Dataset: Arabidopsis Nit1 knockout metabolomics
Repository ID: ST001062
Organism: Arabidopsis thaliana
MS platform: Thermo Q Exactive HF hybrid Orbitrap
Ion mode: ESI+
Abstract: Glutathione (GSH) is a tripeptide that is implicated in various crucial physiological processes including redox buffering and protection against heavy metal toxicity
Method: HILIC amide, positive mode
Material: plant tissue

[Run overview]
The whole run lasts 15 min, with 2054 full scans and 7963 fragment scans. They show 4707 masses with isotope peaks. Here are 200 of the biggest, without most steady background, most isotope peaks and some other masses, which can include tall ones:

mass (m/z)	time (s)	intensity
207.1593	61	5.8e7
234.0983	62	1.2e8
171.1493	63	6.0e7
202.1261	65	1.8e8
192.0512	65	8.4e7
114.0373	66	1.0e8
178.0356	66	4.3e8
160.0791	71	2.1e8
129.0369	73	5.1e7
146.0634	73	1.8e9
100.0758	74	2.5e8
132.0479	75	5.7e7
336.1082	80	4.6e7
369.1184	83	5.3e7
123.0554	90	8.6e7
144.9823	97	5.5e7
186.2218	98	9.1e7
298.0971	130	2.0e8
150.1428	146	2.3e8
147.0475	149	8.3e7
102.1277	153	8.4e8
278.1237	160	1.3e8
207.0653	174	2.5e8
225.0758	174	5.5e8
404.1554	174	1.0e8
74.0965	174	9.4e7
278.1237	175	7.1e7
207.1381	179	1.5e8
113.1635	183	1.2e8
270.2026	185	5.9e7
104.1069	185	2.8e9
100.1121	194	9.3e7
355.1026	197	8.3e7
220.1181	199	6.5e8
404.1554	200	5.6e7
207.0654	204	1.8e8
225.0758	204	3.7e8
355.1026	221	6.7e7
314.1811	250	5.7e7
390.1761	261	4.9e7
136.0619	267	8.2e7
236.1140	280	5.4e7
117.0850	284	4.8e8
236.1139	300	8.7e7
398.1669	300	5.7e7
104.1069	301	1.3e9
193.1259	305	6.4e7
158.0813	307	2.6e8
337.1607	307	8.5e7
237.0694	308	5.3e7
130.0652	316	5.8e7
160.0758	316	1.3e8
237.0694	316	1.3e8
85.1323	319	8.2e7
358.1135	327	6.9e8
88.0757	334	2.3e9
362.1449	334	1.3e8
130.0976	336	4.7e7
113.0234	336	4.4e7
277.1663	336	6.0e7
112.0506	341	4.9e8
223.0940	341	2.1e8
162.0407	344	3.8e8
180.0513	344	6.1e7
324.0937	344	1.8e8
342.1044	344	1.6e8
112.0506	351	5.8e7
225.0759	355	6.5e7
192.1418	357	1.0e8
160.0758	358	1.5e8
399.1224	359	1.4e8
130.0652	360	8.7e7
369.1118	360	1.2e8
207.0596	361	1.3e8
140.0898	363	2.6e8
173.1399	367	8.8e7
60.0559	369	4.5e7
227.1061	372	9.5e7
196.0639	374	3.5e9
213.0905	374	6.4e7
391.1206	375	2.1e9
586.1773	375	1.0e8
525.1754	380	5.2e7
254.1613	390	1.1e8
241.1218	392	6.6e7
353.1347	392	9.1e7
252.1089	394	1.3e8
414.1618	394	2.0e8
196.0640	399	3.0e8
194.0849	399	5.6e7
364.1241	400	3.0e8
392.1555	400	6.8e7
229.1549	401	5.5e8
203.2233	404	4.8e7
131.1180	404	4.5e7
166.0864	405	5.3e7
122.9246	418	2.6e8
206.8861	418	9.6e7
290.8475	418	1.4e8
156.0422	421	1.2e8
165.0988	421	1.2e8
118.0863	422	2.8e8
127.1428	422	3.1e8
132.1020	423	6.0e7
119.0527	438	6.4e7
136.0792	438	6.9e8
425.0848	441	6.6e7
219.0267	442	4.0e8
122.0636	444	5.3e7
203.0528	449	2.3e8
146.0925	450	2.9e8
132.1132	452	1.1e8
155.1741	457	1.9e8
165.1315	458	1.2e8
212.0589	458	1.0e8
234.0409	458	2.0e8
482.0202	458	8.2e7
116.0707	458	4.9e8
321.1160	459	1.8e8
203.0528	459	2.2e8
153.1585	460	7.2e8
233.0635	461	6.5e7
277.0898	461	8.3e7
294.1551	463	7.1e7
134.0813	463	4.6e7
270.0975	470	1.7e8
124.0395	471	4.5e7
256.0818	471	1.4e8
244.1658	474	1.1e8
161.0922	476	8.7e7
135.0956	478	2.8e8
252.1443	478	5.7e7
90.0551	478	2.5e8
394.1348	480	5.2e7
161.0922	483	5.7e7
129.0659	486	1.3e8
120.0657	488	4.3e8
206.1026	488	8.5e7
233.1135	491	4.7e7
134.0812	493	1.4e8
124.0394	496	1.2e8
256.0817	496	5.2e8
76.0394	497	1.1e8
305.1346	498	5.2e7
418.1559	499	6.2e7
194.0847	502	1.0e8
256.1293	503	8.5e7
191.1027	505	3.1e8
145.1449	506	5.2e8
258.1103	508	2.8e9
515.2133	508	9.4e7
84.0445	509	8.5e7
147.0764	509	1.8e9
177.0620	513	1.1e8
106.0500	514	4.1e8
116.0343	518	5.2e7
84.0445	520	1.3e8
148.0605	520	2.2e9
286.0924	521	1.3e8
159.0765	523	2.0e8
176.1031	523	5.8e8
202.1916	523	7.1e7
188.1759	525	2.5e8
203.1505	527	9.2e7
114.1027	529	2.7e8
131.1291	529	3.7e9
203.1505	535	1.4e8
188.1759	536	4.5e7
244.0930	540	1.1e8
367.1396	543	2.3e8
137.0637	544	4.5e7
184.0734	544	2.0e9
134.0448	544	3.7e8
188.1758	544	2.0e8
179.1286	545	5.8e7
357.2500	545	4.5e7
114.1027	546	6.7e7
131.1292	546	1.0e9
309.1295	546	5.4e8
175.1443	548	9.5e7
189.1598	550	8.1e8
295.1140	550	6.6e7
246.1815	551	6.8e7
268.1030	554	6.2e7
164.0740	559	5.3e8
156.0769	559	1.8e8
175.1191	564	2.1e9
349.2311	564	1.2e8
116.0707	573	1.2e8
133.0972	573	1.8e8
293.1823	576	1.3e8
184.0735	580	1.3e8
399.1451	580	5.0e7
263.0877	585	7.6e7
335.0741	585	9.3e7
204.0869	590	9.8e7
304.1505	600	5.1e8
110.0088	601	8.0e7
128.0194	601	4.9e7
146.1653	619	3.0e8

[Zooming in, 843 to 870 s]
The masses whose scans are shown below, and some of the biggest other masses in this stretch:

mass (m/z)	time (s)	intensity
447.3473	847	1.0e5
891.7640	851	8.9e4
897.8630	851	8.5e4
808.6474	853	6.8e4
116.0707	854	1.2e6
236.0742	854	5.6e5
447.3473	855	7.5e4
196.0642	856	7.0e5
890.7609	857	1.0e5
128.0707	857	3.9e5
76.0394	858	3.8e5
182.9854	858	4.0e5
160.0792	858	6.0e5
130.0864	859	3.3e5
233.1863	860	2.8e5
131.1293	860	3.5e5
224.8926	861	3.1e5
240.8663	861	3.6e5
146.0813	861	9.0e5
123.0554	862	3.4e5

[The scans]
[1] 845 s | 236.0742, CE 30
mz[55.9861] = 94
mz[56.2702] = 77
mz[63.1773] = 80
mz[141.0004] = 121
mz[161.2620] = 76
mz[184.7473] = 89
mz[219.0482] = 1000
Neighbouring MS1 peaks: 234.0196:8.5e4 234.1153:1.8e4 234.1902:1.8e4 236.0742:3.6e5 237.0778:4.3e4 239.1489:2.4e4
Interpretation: Ion formula C12H14NO2S+; adduct and structure open.
Peaks:
  m/z 141.0004 C6H5O2S+
  m/z 219.0482 C12H11O2S+

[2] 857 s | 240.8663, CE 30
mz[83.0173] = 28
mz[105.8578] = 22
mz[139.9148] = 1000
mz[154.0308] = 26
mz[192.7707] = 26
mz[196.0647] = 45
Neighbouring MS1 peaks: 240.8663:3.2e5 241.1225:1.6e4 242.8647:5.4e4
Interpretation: Reads as inorganic or metal-containing ion.

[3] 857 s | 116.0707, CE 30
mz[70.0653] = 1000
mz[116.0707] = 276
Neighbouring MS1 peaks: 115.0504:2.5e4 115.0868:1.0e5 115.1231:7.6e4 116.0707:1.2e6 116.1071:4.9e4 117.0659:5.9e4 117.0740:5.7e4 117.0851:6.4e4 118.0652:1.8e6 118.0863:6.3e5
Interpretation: Ion C5H10NO2+, likely [M+H]+ of C5H9NO2; structure open. A better scan would help confirm this.
Ranked candidates for C5H9NO2 [M+H]+:
  Proline, O=C(O)C1CCCN1 32%
  something else 68%
Peaks:
  m/z 70.0653 C4H8N+
  m/z 116.0707 C5H10NO2+ (precursor)

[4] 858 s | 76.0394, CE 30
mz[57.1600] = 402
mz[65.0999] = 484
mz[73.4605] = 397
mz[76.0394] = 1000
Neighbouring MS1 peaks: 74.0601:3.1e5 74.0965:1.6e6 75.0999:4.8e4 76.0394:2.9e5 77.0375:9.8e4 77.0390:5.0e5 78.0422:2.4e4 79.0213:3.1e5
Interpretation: Tentative composition C2H6NO2+. A better scan would help confirm this.

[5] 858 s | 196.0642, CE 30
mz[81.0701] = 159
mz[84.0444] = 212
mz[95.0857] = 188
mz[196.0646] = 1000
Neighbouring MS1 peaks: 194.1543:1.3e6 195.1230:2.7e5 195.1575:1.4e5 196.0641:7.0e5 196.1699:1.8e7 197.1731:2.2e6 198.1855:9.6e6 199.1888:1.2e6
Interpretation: [M+H]+ of C6H13NO4S, probably MES, O=S(=O)(O)CCN1CCOCC1. A better scan would help confirm this. The spectrum may be mixed.
Ranked candidates for C6H13NO4S [M+H]+:
  MES, O=S(=O)(O)CCN1CCOCC1 88%
  something else 12%
Peaks:
  m/z 81.0701 C6H9+
  m/z 84.0444 C4H6NO+
  m/z 196.0646 C6H14NO4S+ (precursor)

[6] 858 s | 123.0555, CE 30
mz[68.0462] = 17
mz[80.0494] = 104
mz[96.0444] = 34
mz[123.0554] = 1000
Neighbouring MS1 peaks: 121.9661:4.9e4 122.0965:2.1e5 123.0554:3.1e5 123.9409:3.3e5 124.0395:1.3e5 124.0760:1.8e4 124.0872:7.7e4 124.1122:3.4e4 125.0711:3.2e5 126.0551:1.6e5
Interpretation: [M+H]+ of C6H6N2O; a weak lead is Nicotinamide, NC(=O)c1cccnc1 or something close to it.
Ranked candidates for C6H6N2O [M+H]+:
  Nicotinamide, NC(=O)c1cccnc1 48%
  Isonicotinamide, NC(=O)c1ccncc1 9%
  5H-imidazo[2,1-b][1,3]oxazine, C1=COc2nccn2C1 4%
  something else 39%
Peaks:
  m/z 80.0494 C5H6N+
  m/z 96.0444 C5H6NO+
  m/z 123.0554 C6H7N2O+ (precursor)

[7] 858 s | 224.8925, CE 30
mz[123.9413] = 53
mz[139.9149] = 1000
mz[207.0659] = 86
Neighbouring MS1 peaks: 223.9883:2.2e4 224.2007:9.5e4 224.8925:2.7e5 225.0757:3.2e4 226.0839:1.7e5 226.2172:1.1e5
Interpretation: Probably not a sample metabolite as such: salt cluster ion, N2O6NaK2+.

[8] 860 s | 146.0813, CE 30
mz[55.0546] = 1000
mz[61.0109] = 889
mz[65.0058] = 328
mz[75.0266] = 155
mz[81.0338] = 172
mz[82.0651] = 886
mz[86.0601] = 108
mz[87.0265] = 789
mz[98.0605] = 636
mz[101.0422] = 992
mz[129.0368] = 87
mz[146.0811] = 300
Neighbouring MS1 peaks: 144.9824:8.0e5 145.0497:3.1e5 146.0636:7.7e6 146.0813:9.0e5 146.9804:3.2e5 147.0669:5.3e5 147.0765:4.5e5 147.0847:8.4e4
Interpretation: [M+H]+ of C6H11NO3; a weak lead is N-Isobutyrylglycine, CC(C)C(=O)NCC(=O)O or something close to it. The spectrum may be mixed.

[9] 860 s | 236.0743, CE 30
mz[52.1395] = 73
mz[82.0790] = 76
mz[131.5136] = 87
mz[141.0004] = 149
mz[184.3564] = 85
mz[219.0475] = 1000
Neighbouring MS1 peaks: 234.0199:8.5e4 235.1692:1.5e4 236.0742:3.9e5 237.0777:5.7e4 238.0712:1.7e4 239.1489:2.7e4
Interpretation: Ion formula C12H14NO2S+; adduct and structure open.
Peaks:
  m/z 141.0004 C6H5O2S+
  m/z 219.0475 C12H11O2S+

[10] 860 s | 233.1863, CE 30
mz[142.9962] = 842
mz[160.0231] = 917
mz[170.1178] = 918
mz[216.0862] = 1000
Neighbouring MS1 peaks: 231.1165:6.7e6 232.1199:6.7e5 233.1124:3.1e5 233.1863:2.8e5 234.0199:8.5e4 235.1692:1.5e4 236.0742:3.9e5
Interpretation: Tentative composition C11H25N2O3+. Some main peaks are unassigned, so the spectrum may be mixed. The spectrum may be mixed.

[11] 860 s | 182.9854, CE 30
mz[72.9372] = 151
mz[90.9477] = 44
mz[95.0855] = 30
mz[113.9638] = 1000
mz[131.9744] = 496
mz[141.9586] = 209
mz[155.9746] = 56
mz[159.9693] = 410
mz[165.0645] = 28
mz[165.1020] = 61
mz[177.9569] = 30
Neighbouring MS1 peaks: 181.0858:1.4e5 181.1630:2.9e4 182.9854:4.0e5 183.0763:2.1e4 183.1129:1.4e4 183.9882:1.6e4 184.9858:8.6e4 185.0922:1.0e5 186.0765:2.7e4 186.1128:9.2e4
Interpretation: Reads as inorganic or metal-containing ion.

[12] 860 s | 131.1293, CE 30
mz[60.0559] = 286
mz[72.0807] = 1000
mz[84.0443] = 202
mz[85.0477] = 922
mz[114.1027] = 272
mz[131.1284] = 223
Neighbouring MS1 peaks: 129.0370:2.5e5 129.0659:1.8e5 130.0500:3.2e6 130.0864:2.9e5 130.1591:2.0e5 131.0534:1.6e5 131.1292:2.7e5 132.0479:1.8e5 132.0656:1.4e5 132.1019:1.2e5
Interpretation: [M+H]+ of C5H14N4; best candidate, uncertain: Agmatine, N=C(N)NCCCCN.
Ranked candidates for C5H14N4 [M+H]+:
  Agmatine, N=C(N)NCCCCN 69%
  something else 31%
Peaks:
  m/z 72.0807 C4H10N+
  m/z 114.1027 C5H12N3+
  m/z 131.1284 C5H15N4+ (precursor)

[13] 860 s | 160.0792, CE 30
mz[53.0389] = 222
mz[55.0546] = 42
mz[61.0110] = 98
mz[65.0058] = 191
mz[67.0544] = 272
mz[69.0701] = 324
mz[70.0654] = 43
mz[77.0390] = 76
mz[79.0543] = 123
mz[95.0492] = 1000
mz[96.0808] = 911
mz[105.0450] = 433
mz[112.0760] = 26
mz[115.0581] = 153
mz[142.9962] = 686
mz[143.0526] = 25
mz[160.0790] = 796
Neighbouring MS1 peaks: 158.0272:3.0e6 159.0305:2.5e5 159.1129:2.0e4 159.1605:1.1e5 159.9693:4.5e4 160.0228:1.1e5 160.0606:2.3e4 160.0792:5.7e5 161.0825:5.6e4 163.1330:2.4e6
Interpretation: [M+H]+ of C7H13NOS; best candidate, uncertain: 6-methylsulfinylhexanenitrile, C[S+]([O-])CCCCCC#N.
Ranked candidates for C7H13NOS [M+H]+:
  6-methylsulfinylhexanenitrile, C[S+]([O-])CCCCCC#N 52%
  6-(methylthio)hexanenitrile oxide, CSCCCCCC#[N+][O-] 7%
  something else 41%
Peaks:
  m/z 53.0389 C4H5+
  m/z 55.0546 C4H7+
  m/z 61.0110 C2H5S+
  m/z 65.0058 CH5OS+
  m/z 67.0544 C5H7+
  m/z 69.0701 C5H9+
  m/z 70.0654 C4H8N+
  m/z 77.0390 C6H5+
  m/z 79.0543 C6H7+
  m/z 95.0492 C6H7O+
  m/z 96.0808 C6H10N+
  m/z 115.0581 C6H11S+
  m/z 160.0790 C7H14NOS+ (precursor)

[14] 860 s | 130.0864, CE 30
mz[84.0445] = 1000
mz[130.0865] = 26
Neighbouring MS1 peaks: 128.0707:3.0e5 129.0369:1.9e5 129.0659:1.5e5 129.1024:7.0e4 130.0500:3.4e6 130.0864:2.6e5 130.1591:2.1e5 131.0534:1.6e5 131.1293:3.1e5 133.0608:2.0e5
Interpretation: [M+H]+ of C6H11NO2; best candidate, uncertain: Pipecolic acid, O=C(O)C1CCCCN1. The spectrum may be mixed.
Ranked candidates for C6H11NO2 [M+H]+:
  Pipecolic acid, O=C(O)C1CCCCN1 65%
  something else 35%
Peaks:
  m/z 84.0445 C4H6NO+
  m/z 130.0865 C6H12NO2+ (precursor)

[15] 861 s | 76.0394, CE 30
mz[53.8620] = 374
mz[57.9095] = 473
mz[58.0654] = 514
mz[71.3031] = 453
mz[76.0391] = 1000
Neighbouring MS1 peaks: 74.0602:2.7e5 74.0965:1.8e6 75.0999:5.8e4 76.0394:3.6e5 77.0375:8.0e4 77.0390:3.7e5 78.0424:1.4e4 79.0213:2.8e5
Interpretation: Tentative composition C2H6NO2+. A better scan would help confirm this. Some main peaks are unassigned, so the spectrum may be mixed.

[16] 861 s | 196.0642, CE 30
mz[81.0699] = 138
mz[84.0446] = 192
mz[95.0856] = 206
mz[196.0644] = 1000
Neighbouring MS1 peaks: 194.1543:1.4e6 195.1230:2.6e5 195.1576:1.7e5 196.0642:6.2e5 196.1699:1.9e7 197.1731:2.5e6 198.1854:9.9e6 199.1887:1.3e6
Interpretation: Tentative composition C6H14NO4S+. A better scan would help confirm this. The spectrum may be mixed.
Peaks:
  m/z 81.0699 C6H9+
  m/z 84.0446 C4H6NO+
  m/z 196.0644 C6H14NO4S+ (precursor)

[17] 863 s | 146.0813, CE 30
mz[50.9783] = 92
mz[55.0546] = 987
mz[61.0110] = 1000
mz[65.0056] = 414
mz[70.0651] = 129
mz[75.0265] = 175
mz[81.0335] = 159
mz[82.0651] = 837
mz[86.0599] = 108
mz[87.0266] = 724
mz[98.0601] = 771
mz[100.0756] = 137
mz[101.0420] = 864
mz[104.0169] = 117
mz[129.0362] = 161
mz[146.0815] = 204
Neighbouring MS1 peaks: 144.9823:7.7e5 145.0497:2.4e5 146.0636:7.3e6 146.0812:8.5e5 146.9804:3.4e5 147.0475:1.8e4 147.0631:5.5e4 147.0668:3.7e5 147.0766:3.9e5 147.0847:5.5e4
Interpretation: Ion formula C6H12NO3+; adduct and structure open. The spectrum may be mixed.

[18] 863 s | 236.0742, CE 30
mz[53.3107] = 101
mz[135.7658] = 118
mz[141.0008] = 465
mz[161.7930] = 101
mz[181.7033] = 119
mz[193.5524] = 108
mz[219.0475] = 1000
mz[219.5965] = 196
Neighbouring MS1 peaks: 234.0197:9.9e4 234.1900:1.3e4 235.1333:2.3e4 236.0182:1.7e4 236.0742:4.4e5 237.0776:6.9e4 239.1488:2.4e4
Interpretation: Best structure, with high confidence: Diphenylsulfone, O=S(=O)(c1ccccc1)c1ccccc1 (C12H10O2S, [M+NH4]+). Likely class: Benzene and substituted derivatives.
Ranked candidates for C12H10O2S [M+NH4]+:
  Diphenylsulfone, O=S(=O)(c1ccccc1)c1ccccc1 95%
  something else 5%
Peaks:
  m/z 141.0008 C6H5O2S+
  m/z 219.0475 C12H11O2S+

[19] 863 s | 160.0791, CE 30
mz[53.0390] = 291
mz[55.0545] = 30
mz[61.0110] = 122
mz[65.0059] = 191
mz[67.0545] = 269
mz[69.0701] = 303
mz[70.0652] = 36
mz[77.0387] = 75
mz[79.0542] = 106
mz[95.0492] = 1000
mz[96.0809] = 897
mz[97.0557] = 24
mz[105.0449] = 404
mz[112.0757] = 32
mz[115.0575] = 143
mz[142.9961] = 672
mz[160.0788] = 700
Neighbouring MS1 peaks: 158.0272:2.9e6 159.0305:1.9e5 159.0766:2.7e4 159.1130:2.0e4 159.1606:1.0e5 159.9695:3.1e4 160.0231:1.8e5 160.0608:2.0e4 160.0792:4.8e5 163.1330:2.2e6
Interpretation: [M+H]+ of C7H13NOS; best candidate, uncertain: 6-methylsulfinylhexanenitrile, C[S+]([O-])CCCCCC#N.
Ranked candidates for C7H13NOS [M+H]+:
  6-methylsulfinylhexanenitrile, C[S+]([O-])CCCCCC#N 52%
  6-(methylthio)hexanenitrile oxide, CSCCCCCC#[N+][O-] 7%
  something else 41%
Peaks:
  m/z 53.0390 C4H5+
  m/z 61.0110 C2H5S+
  m/z 65.0059 CH5OS+
  m/z 67.0545 C5H7+
  m/z 69.0701 C5H9+
  m/z 77.0387 C6H5+
  m/z 79.0542 C6H7+
  m/z 95.0492 C6H7O+
  m/z 96.0809 C6H10N+
  m/z 115.0575 C6H11S+
  m/z 160.0788 C7H14NOS+ (precursor)

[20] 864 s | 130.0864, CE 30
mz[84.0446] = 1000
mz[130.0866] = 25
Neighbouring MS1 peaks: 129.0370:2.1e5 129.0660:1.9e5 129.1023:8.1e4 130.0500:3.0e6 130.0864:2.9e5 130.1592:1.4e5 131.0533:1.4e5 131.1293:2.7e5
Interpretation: Ion C6H12NO2+, likely [M+H]+ of C6H11NO2; structure open. The spectrum may be mixed.
Peaks:
  m/z 84.0446 C4H6NO+
  m/z 130.0866 C6H12NO2+ (precursor)

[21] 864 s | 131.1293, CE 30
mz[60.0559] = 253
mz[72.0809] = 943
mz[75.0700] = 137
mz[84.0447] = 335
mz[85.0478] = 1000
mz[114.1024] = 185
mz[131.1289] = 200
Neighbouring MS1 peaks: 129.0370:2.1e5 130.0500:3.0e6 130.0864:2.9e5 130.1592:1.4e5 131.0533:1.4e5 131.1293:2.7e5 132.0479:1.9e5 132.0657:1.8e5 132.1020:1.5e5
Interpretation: [M+H]+ of C5H14N4; best candidate, uncertain: Agmatine, N=C(N)NCCCCN.

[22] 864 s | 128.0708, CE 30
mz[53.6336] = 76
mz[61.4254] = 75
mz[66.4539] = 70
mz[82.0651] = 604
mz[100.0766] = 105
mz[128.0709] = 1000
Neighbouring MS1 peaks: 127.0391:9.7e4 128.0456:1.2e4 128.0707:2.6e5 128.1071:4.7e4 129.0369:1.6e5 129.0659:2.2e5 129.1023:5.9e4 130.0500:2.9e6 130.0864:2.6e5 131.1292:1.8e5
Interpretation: Ion formula C6H10NO2+; adduct and structure open. Likely class: Carboxylic acids and derivatives. A better scan would help confirm this.
Peaks:
  m/z 82.0651 C5H8N+
  m/z 100.0766 C5H10NO+
  m/z 128.0709 C6H10NO2+ (precursor)

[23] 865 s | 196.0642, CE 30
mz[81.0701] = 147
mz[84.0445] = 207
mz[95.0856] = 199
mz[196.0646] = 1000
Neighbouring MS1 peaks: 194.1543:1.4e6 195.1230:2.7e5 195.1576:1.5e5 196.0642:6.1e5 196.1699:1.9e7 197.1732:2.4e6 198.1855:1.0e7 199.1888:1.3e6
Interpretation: [M+H]+ of C6H13NO4S, probably MES, O=S(=O)(O)CCN1CCOCC1. A better scan would help confirm this. The spectrum may be mixed.
Ranked candidates for C6H13NO4S [M+H]+:
  MES, O=S(=O)(O)CCN1CCOCC1 88%
  something else 12%
Peaks:
  m/z 81.0701 C6H9+
  m/z 84.0445 C4H6NO+
  m/z 196.0646 C6H14NO4S+ (precursor)

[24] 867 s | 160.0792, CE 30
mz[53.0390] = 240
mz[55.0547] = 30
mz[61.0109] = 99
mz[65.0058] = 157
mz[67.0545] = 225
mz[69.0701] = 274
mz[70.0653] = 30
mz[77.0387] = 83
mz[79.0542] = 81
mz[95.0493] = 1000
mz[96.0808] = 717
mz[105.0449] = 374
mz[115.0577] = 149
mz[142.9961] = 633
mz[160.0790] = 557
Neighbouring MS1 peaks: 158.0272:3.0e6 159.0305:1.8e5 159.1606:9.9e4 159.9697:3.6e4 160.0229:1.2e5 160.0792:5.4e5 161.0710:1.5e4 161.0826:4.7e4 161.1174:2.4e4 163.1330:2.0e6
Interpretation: [M+H]+ of C7H13NOS; best candidate, uncertain: 6-methylsulfinylhexanenitrile, C[S+]([O-])CCCCCC#N.
Ranked candidates for C7H13NOS [M+H]+:
  6-methylsulfinylhexanenitrile, C[S+]([O-])CCCCCC#N 52%
  6-(methylthio)hexanenitrile oxide, CSCCCCCC#[N+][O-] 7%
  something else 41%
Peaks:
  m/z 53.0390 C4H5+
  m/z 61.0109 C2H5S+
  m/z 65.0058 CH5OS+
  m/z 67.0545 C5H7+
  m/z 69.0701 C5H9+
  m/z 77.0387 C6H5+
  m/z 79.0542 C6H7+
  m/z 95.0493 C6H7O+
  m/z 96.0808 C6H10N+
  m/z 115.0577 C6H11S+
  m/z 160.0790 C7H14NOS+ (precursor)

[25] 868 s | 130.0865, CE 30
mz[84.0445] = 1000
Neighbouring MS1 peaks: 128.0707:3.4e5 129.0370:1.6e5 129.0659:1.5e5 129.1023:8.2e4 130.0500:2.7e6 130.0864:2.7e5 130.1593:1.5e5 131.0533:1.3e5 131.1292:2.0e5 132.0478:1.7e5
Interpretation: [M+H]+ of C6H11NO2; best candidate, uncertain: Pipecolic acid, O=C(O)C1CCCCN1. The spectrum may be mixed.
Ranked candidates for C6H11NO2 [M+H]+:
  Pipecolic acid, O=C(O)C1CCCCN1 65%
  something else 35%
Peaks:
  m/z 84.0445 C4H6NO+

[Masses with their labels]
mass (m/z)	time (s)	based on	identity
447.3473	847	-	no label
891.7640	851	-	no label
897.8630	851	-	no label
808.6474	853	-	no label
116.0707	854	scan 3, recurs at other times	probably C5H9NO2 [M+H]+ (perhaps background, or a peak's tail)
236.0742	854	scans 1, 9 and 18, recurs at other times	Diphenylsulfone, C12H10O2S [M+NH4]+, usually a lab contaminant (perhaps background, or a peak's tail)
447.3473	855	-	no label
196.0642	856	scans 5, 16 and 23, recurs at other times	likely MES, C6H13NO4S [M+H]+ (the spectrum may be mixed), usually a lab contaminant (perhaps background, or a peak's tail)
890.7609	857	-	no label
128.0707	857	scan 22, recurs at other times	probably C6H10NO2+ (perhaps background, or a peak's tail)
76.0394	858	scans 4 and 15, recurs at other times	tentatively C2H6NO2+ (perhaps background, or a peak's tail)
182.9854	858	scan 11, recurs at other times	probably an inorganic or metal-containing ion (perhaps background, or a peak's tail)
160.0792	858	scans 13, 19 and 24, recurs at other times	tentatively 6-methylsulfinylhexanenitrile, C7H13NOS [M+H]+ (perhaps background, or a peak's tail)
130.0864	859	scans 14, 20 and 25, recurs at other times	tentatively Pipecolic acid, C6H11NO2 [M+H]+ (the spectrum may be mixed) (perhaps background, or a peak's tail)
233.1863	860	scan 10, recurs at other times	tentatively C11H25N2O3+ (the spectrum may be mixed) (perhaps background, or a peak's tail)
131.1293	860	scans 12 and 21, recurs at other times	tentatively Agmatine, C5H14N4 [M+H]+ (perhaps background, or a peak's tail)
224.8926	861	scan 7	probably a salt cluster ion
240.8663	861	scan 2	probably an inorganic or metal-containing ion
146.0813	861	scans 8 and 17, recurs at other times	tentatively N-Isobutyrylglycine or an isomer, C6H11NO3 [M+H]+ (the spectrum may be mixed) (perhaps background, or a peak's tail)
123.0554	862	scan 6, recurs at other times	tentatively Nicotinamide or an isomer, C6H6N2O [M+H]+ (perhaps background, or a peak's tail)